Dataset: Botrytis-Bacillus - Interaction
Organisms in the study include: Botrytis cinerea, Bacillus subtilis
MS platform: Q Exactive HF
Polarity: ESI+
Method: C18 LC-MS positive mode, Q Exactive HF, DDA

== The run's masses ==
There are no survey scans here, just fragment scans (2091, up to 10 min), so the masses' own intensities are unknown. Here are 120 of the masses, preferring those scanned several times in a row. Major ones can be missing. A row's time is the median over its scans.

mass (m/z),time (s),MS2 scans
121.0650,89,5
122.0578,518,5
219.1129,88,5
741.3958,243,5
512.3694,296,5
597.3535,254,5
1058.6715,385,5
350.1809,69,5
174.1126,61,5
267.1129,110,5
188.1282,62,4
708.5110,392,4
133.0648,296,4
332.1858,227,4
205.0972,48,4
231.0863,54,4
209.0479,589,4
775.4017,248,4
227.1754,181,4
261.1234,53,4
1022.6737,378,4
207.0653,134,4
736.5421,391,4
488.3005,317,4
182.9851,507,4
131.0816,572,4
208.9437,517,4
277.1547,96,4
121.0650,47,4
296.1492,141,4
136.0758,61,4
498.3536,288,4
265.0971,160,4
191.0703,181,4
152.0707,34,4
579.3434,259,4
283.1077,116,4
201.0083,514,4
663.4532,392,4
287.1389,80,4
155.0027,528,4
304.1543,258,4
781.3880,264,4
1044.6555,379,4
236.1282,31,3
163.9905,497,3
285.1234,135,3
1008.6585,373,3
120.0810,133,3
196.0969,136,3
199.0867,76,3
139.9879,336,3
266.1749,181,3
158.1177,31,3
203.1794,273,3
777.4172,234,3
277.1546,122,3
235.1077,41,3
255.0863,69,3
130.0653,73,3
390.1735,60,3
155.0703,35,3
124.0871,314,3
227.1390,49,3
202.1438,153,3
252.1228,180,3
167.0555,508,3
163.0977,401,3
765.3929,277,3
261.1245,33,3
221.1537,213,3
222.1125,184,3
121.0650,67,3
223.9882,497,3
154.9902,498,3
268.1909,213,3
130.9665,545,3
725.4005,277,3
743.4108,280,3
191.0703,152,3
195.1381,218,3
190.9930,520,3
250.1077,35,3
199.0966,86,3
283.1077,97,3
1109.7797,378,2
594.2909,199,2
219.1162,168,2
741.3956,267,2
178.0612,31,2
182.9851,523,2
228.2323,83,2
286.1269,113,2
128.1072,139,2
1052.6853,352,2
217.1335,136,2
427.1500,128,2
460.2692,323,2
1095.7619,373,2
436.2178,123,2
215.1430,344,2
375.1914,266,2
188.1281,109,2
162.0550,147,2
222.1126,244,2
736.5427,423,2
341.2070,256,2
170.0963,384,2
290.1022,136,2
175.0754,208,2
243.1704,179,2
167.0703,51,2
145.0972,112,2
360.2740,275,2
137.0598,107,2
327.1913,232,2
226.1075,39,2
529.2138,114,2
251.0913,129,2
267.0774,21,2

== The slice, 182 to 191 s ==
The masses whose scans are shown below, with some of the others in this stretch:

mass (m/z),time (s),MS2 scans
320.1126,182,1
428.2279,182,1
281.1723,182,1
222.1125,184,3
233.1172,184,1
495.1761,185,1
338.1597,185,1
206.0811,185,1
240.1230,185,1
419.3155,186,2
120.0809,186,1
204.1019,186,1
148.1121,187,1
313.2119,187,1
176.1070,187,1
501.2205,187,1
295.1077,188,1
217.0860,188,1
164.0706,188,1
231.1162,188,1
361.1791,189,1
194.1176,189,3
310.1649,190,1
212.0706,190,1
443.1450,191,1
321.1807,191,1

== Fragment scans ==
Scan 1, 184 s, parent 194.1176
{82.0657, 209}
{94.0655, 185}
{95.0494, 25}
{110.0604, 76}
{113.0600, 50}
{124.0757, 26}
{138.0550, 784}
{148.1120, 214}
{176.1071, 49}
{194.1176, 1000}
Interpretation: Composition C11H16NO2+; not identified further. Possibly formed in the source. Confidence 1.00.
Peaks: 194.1176: C11H16NO2+ precursor; 176.1071: C11H14NO+ (H2O lost); 148.1120: C10H14N+ (CH2O2 lost); 138.0550: C7H8NO2+ (C4H8 lost); 113.0600: C6H9O2+ (C5H7N lost); 110.0604: C6H8NO+ (C5H8O lost); 94.0655: C6H8N+ (C5H8O2 lost); 82.0657: C5H8N+ (C6H8O2 lost)

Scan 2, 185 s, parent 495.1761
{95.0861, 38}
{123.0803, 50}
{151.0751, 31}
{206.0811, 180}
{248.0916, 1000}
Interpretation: The ion at 248.0916 would be the monomer if this is a proton-bound dimer. Formula candidates: C26H27N2O8+, score 0.57. Assuming C26H27N2O8+: peaks explained: 248.0916 C13H14NO4+, 206.0811 C11H12NO3+, 123.0803 C8H11O+. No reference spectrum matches.

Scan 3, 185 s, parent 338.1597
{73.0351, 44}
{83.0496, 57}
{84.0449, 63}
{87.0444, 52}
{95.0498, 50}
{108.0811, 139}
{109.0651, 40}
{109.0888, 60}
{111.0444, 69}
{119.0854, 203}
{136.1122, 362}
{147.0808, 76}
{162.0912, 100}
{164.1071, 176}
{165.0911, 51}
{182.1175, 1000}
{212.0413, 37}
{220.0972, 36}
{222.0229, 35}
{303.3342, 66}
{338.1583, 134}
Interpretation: Composition C17H24NO6+; not identified further. Confidence 0.96.
Peaks: 338.1583: C17H24NO6+ precursor; 182.1175: C10H16NO2+ (C7H8O4 lost); 165.0911: C10H13O2+ (C7H11NO4 lost); 164.1071: C10H14NO+ (C7H10O5 lost); 162.0912: C10H12NO+ (C7H12O5 lost); 147.0808: C10H11O+ (C7H13NO5 lost); 136.1122: C9H14N+; 119.0854: C9H11+; 111.0444: C6H7O2+; 108.0811: C7H10N+; 95.0498: C6H7O+; 87.0444: C4H7O2+; 84.0449: C4H6NO+; 83.0496: C5H7O+

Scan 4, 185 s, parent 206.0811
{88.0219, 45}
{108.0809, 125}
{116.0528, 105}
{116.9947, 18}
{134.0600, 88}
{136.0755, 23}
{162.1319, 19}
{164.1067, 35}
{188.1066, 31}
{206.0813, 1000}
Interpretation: Ion C11H12NO3+, likely [M+H]+ of C11H11NO3; structure open.

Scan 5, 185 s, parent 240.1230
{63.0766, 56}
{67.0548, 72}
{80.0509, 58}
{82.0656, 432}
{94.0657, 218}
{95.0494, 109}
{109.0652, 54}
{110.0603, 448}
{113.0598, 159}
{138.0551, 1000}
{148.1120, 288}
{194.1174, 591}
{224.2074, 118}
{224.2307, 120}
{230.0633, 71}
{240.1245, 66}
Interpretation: Ion C12H18NO4+, likely [M+H]+ of C12H17NO4; structure open. Confidence 0.95.
Peaks: 240.1245: C12H18NO4+ precursor; 194.1174: C11H16NO2+ (CH2O2 lost); 148.1120: C10H14N+ (C2H4O4 lost); 138.0551: C7H8NO2+ (C5H10O2 lost); 113.0598: C6H9O2+ (C6H9NO2 lost); 110.0603: C6H8NO+ (C6H10O3 lost); 109.0652: C7H9O+ (C5H9NO3 lost); 95.0494: C6H7O+ (C6H11NO3 lost); 94.0657: C6H8N+ (C6H10O4 lost); 82.0656: C5H8N+ (C7H10O4 lost); 67.0548: C5H7+ (C7H11NO4 lost)

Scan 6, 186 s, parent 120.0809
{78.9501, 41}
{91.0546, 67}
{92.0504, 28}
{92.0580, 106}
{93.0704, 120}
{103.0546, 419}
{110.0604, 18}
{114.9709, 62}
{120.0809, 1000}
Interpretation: Composition C8H10N+; not identified further. Confidence 1.00.
Peaks: 120.0809: C8H10N+ precursor; 103.0546: C8H7+ (NH3 lost); 93.0704: C7H9+ (HCN lost); 92.0504: C6H6N+ (C2H4 lost); 91.0546: C7H7+ (CH3N lost)

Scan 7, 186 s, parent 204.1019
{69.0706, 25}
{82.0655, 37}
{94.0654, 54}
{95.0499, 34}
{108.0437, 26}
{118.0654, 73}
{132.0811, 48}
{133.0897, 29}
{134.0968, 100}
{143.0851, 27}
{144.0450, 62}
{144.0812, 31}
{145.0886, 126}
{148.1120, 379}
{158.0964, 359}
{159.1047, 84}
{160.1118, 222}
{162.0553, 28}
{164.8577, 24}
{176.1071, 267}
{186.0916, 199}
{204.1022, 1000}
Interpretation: Composition C12H14NO2+; not identified further. Confidence 1.00.
Peaks: 204.1022: C12H14NO2+ precursor; 186.0916: C12H12NO+ (H2O lost); 176.1071: C11H14NO+ (CO lost); 162.0553: C9H8NO2+ (C3H6 lost); 160.1118: C11H14N+ (CO2 lost); 159.1047: C11H13N+•; 158.0964: C11H12N+ (CH2O2 lost); 148.1120: C10H14N+ (C2O2 lost); 145.0886: C10H11N+•; 144.0812: C10H10N+ (C2H4O2 lost); 144.0450: C9H6NO+ (C3H8O lost); 143.0851: C11H11+ (CH3NO2 lost); 134.0968: C9H12N+ (C3H2O2 lost); 132.0811: C9H10N+ (C3H4O2 lost); 118.0654: C8H8N+ (C4H6O2 lost); 108.0437: C6H6NO+ (C6H8O lost); 95.0499: C6H7O+ (C6H7NO lost); 94.0654: C6H8N+ (C6H6O2 lost); 82.0655: C5H8N+ (C7H6O2 lost); 69.0706: C5H9+ (C7H5NO2 lost)

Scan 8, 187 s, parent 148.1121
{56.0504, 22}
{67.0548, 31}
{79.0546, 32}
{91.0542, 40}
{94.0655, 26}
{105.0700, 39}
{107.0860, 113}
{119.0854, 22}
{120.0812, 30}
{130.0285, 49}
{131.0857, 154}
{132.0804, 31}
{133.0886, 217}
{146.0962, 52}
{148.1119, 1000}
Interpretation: Composition C10H14N+; not identified further. Confidence 1.00.
Peaks: 148.1119: C10H14N+ precursor; 132.0804: C9H10N+ (CH4 lost); 131.0857: C10H11+ (NH3 lost); 120.0812: C8H10N+ (C2H4 lost); 119.0854: C9H11+ (CH3N lost); 107.0860: C8H11+ (C2H3N lost); 105.0700: C8H9+ (C2H5N lost); 94.0655: C6H8N+ (C4H6 lost); 91.0542: C7H7+ (C3H7N lost); 79.0546: C6H7+ (C4H7N lost); 67.0548: C5H7+ (C5H7N lost); 56.0504: C3H6N+ (C7H8 lost)

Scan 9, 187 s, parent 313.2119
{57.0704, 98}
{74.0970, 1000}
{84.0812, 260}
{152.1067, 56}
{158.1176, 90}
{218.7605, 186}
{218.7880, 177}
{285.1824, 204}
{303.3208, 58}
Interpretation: Ion formula probably C16H29N2O4+. A better scan would help confirm this. Confidence 0.77.
Peaks: 285.1824: C14H25N2O4+ (C2H4 lost); 158.1176: C8H16NO2+ (C8H13NO2 lost); 152.1067: C9H14NO+ (C7H15NO3 lost); 84.0812: C5H10N+; 74.0970: C4H12N+; 57.0704: C4H9+

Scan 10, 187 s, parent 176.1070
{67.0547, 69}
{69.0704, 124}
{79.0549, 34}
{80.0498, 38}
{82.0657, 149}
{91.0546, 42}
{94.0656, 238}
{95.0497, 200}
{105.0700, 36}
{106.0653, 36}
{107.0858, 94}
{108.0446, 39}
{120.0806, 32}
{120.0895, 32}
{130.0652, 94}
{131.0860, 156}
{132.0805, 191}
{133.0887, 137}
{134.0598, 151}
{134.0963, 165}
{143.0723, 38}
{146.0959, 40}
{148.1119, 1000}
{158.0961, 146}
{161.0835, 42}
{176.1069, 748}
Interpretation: Composition C11H14NO+; not identified further. Confidence 0.99.
Peaks: 176.1069: C11H14NO+ precursor; 158.0961: C11H12N+ (H2O lost); 148.1119: C10H14N+ (CO lost); 134.0963: C9H12N+ (C2H2O lost); 134.0598: C8H8NO+ (C3H6 lost); 132.0805: C9H10N+ (C2H4O lost); 131.0860: C10H11+ (CH3NO lost); 130.0652: C9H8N+ (C2H6O lost); 107.0858: C8H11+ (C3H3NO lost); 95.0497: C6H7O+ (C5H7N lost); 94.0656: C6H8N+ (C5H6O lost); 91.0546: C7H7+ (C4H7NO lost); 82.0657: C5H8N+ (C6H6O lost); 69.0704: C5H9+ (C6H5NO lost); 67.0547: C5H7+ (C6H7NO lost)

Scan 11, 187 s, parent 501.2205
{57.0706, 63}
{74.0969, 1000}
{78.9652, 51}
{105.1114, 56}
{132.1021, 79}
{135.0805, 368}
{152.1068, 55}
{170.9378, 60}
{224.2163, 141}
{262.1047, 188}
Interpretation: Composition C24H34N2NaO8+; not identified further. A better scan would help confirm this. Confidence 0.94.
Peaks: 262.1047: C12H17NNaO4+; 152.1068: C9H14NO+; 135.0805: C9H11O+; 132.1021: C6H14NO2+; 74.0969: C4H12N+; 57.0706: C4H9+
Candidates for C12H17NO4 [2M+Na]+, with the chance of each: 1-(5-carboxypentyl)pyrraline, O=Cc1ccc(CO)n1CCCCCC(=O)O, p=11%; CC(CO)NC(Cc1ccc(O)cc1)C(=O)O, p=9%; none of these, p=80%

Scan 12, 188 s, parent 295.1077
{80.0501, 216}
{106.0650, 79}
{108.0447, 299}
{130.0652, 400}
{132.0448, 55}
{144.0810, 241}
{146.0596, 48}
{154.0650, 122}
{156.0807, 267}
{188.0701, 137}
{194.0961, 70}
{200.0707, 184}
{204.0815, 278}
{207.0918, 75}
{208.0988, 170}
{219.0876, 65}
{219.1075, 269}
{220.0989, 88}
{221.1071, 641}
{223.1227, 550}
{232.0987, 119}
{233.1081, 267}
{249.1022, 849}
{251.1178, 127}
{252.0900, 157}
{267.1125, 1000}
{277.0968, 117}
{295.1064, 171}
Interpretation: Ion C17H15N2O3+, likely [M+H]+ of C17H14N2O3; structure open. Confidence 0.97.
Peaks: 295.1064: C17H15N2O3+ precursor; 277.0968: C17H13N2O2+ (H2O lost); 267.1125: C16H15N2O2+ (CO lost); 252.0900: C15H12N2O2+•; 251.1178: C16H15N2O+ (CO2 lost); 249.1022: C16H13N2O+ (CH2O2 lost); 233.1081: C16H13N2+ (CH2O3 lost); 223.1227: C15H15N2+ (C2O3 lost); 221.1071: C15H13N2+ (C2H2O3 lost); 207.0918: C14H11N2+ (C3H4O3 lost); 204.0815: C15H10N+ (C2H5NO3 lost); 200.0707: C12H10NO2+ (C5H5NO lost); 194.0961: C14H12N+ (C3H3NO3 lost); 188.0701: C11H10NO2+ (C6H5NO lost); 156.0807: C11H10N+ (C6H5NO3 lost); 154.0650: C11H8N+ (C6H7NO3 lost); 146.0596: C9H8NO+ (C8H7NO2 lost); 144.0810: C10H10N+ (C7H5NO3 lost); 132.0448: C8H6NO+ (C9H9NO2 lost); 130.0652: C9H8N+ (C8H7NO3 lost); 108.0447: C6H6NO+ (C11H9NO2 lost); 106.0650: C7H8N+ (C10H7NO3 lost); 80.0501: C5H6N+
Candidates for C17H14N2O3 [M+H]+, with the chance of each: O=Cc1ccc2n1C(Cc1c[nH]c3ccccc13)C(=O)OC2, p=10%; O=Cc1ccc2n1C(C(=O)O)Cc1c([nH]c3ccccc13)C2 (in silico), p=4%; none of these, p=86%

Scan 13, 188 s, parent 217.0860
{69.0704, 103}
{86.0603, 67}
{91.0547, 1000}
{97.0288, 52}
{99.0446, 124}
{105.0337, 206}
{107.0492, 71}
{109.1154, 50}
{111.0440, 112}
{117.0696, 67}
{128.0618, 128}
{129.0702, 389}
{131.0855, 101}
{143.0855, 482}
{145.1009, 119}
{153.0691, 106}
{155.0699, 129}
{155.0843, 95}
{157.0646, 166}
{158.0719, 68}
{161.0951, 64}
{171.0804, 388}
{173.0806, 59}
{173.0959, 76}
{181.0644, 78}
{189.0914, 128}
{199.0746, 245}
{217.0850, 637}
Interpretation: Composition C13H13O3+; not identified further. Confidence 1.00.
Peaks: 217.0850: C13H13O3+ precursor; 189.0914: C12H13O2+ (CO lost); 181.0644: C13H9O+ (2 H2O lost); 173.0959: C12H13O+ (CO2 lost); 171.0804: C12H11O+ (CH2O2 lost); 157.0646: C11H9O+ (C2H4O2 lost); 145.1009: C11H13+ (C2O3 lost); 143.0855: C11H11+ (C2H2O3 lost); 131.0855: C10H11+ (C3H2O3 lost); 129.0702: C10H9+ (C3H4O3 lost); 128.0618: C10H8+•; 117.0696: C9H9+ (C4H4O3 lost); 111.0440: C6H7O2+ (C7H6O lost); 107.0492: C7H7O+ (C6H6O2 lost); 105.0337: C7H5O+ (C6H8O2 lost); 99.0446: C5H7O2+ (C8H6O lost); 97.0288: C5H5O2+ (C8H8O lost); 91.0547: C7H7+ (C6H6O3 lost); 69.0704: C5H9+ (C8H4O3 lost)

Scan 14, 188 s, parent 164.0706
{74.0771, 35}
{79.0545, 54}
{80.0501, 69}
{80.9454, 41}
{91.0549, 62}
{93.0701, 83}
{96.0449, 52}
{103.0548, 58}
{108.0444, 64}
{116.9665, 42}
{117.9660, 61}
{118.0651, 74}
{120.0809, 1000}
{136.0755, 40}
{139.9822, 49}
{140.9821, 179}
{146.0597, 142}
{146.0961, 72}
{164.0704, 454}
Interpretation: Ion C9H10NO2+, likely [M+H]+ of C9H9NO2; structure open. Confidence 0.75.
Peaks: 164.0704: C9H10NO2+ precursor; 146.0597: C9H8NO+ (H2O lost); 136.0755: C8H10NO+ (CO lost); 120.0809: C8H10N+ (CO2 lost); 118.0651: C8H8N+ (CH2O2 lost); 108.0444: C6H6NO+ (C3H4O lost); 103.0548: C8H7+ (CH3NO2 lost); 96.0449: C5H6NO+ (C4H4O lost); 93.0701: C7H9+ (C2HNO2 lost); 91.0549: C7H7+ (C2H3NO2 lost); 80.0501: C5H6N+ (C4H4O2 lost); 79.0545: C6H7+ (C3H3NO2 lost)

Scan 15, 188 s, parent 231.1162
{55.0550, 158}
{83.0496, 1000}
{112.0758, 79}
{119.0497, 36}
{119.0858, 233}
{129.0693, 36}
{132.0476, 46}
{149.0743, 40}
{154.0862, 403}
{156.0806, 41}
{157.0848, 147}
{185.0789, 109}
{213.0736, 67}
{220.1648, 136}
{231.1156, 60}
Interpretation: Ion C10H19N2O2S+, likely [M+H]+ of C10H18N2O2S; structure open. Confidence 0.85.
Peaks: 231.1156: C10H19N2O2S+ precursor; 154.0862: C8H12NO2+ (C2H7NS lost); 132.0476: C5H10NOS+ (C5H9NO lost); 119.0858: C9H11+; 112.0758: C6H10NO+ (C4H9NOS lost); 83.0496: C5H7O+ (C5H12N2OS lost); 55.0550: C4H7+ (C6H12N2O2S lost)

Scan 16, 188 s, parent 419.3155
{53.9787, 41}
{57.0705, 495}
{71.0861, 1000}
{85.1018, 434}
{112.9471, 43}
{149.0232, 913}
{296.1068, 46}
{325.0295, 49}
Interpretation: Ion C26H43O4+, likely [M+H]+ of C26H42O4; structure open. Confidence 0.98.
Peaks: 149.0232: C8H5O3+; 85.1018: C6H13+; 71.0861: C5H11+; 57.0705: C4H9+

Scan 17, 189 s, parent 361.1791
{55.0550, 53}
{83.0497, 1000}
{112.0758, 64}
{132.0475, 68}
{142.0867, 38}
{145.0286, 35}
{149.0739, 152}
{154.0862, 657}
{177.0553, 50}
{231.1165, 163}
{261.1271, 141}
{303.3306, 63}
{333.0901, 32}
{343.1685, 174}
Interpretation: Ion C16H29N2O5S+, likely [M+H]+ of C16H28N2O5S; structure open. Confidence 0.92. Class: Fatty Acyls.
Peaks: 343.1685: C16H27N2O4S+ (H2O lost); 261.1271: C11H21N2O3S+ (C5H8O2 lost); 231.1165: C10H19N2O2S+ (C6H10O3 lost); 177.0553: C10H9O3+; 154.0862: C8H12NO2+; 149.0739: C5H13N2OS+; 132.0475: C5H10NOS+; 112.0758: C6H10NO+; 83.0497: C5H7O+; 55.0550: C4H7+

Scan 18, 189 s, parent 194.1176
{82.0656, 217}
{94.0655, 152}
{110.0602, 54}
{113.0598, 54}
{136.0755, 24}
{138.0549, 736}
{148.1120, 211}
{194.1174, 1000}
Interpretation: Composition C11H16NO2+; not identified further. Confidence 1.00.
Peaks: 194.1174: C11H16NO2+ precursor; 148.1120: C10H14N+ (CH2O2 lost); 138.0549: C7H8NO2+ (C4H8 lost); 113.0598: C6H9O2+ (C5H7N lost); 110.0602: C6H8NO+ (C5H8O lost); 94.0655: C6H8N+ (C5H8O2 lost); 82.0656: C5H8N+ (C6H8O2 lost)

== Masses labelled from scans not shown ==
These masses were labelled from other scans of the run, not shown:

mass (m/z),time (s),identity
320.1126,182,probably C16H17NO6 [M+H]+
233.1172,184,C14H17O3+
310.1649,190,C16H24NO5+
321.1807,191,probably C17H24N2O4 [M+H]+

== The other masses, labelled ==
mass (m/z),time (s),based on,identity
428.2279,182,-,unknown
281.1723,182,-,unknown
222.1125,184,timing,probably [M+H-H2O]+ of the molecule that gives 240.1230 (C12H17NO4)
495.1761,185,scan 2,unknown
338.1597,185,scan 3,C17H24NO6+
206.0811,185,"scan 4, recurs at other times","probably C11H11NO3 [M+H]+ (perhaps background, or a peak's tail)"
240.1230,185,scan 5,probably C12H17NO4 [M+H]+
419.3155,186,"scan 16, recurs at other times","probably C26H42O4 [M+H]+ (perhaps background, or a peak's tail)"
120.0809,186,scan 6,C8H10N+
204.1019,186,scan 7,C12H14NO2+
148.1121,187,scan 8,C10H14N+
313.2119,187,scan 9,tentatively C16H29N2O4+
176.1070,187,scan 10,C11H14NO+
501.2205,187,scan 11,probably C24H34N2NaO8+
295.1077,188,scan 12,probably C17H14N2O3 [M+H]+
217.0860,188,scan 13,C13H13O3+
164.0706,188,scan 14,probably C9H9NO2 [M+H]+
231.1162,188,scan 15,probably C10H18N2O2S [M+H]+
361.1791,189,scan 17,probably C16H28N2O5S [M+H]+
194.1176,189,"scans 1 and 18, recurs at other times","C11H16NO2+ (perhaps background, or a peak's tail)"
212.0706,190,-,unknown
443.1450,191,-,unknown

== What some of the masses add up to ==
- At 185 s, 2 masses probably come from one molecule, C12H17NO4: 240.1230 [M+H]+ and 222.1125 [M+H-H2O]+.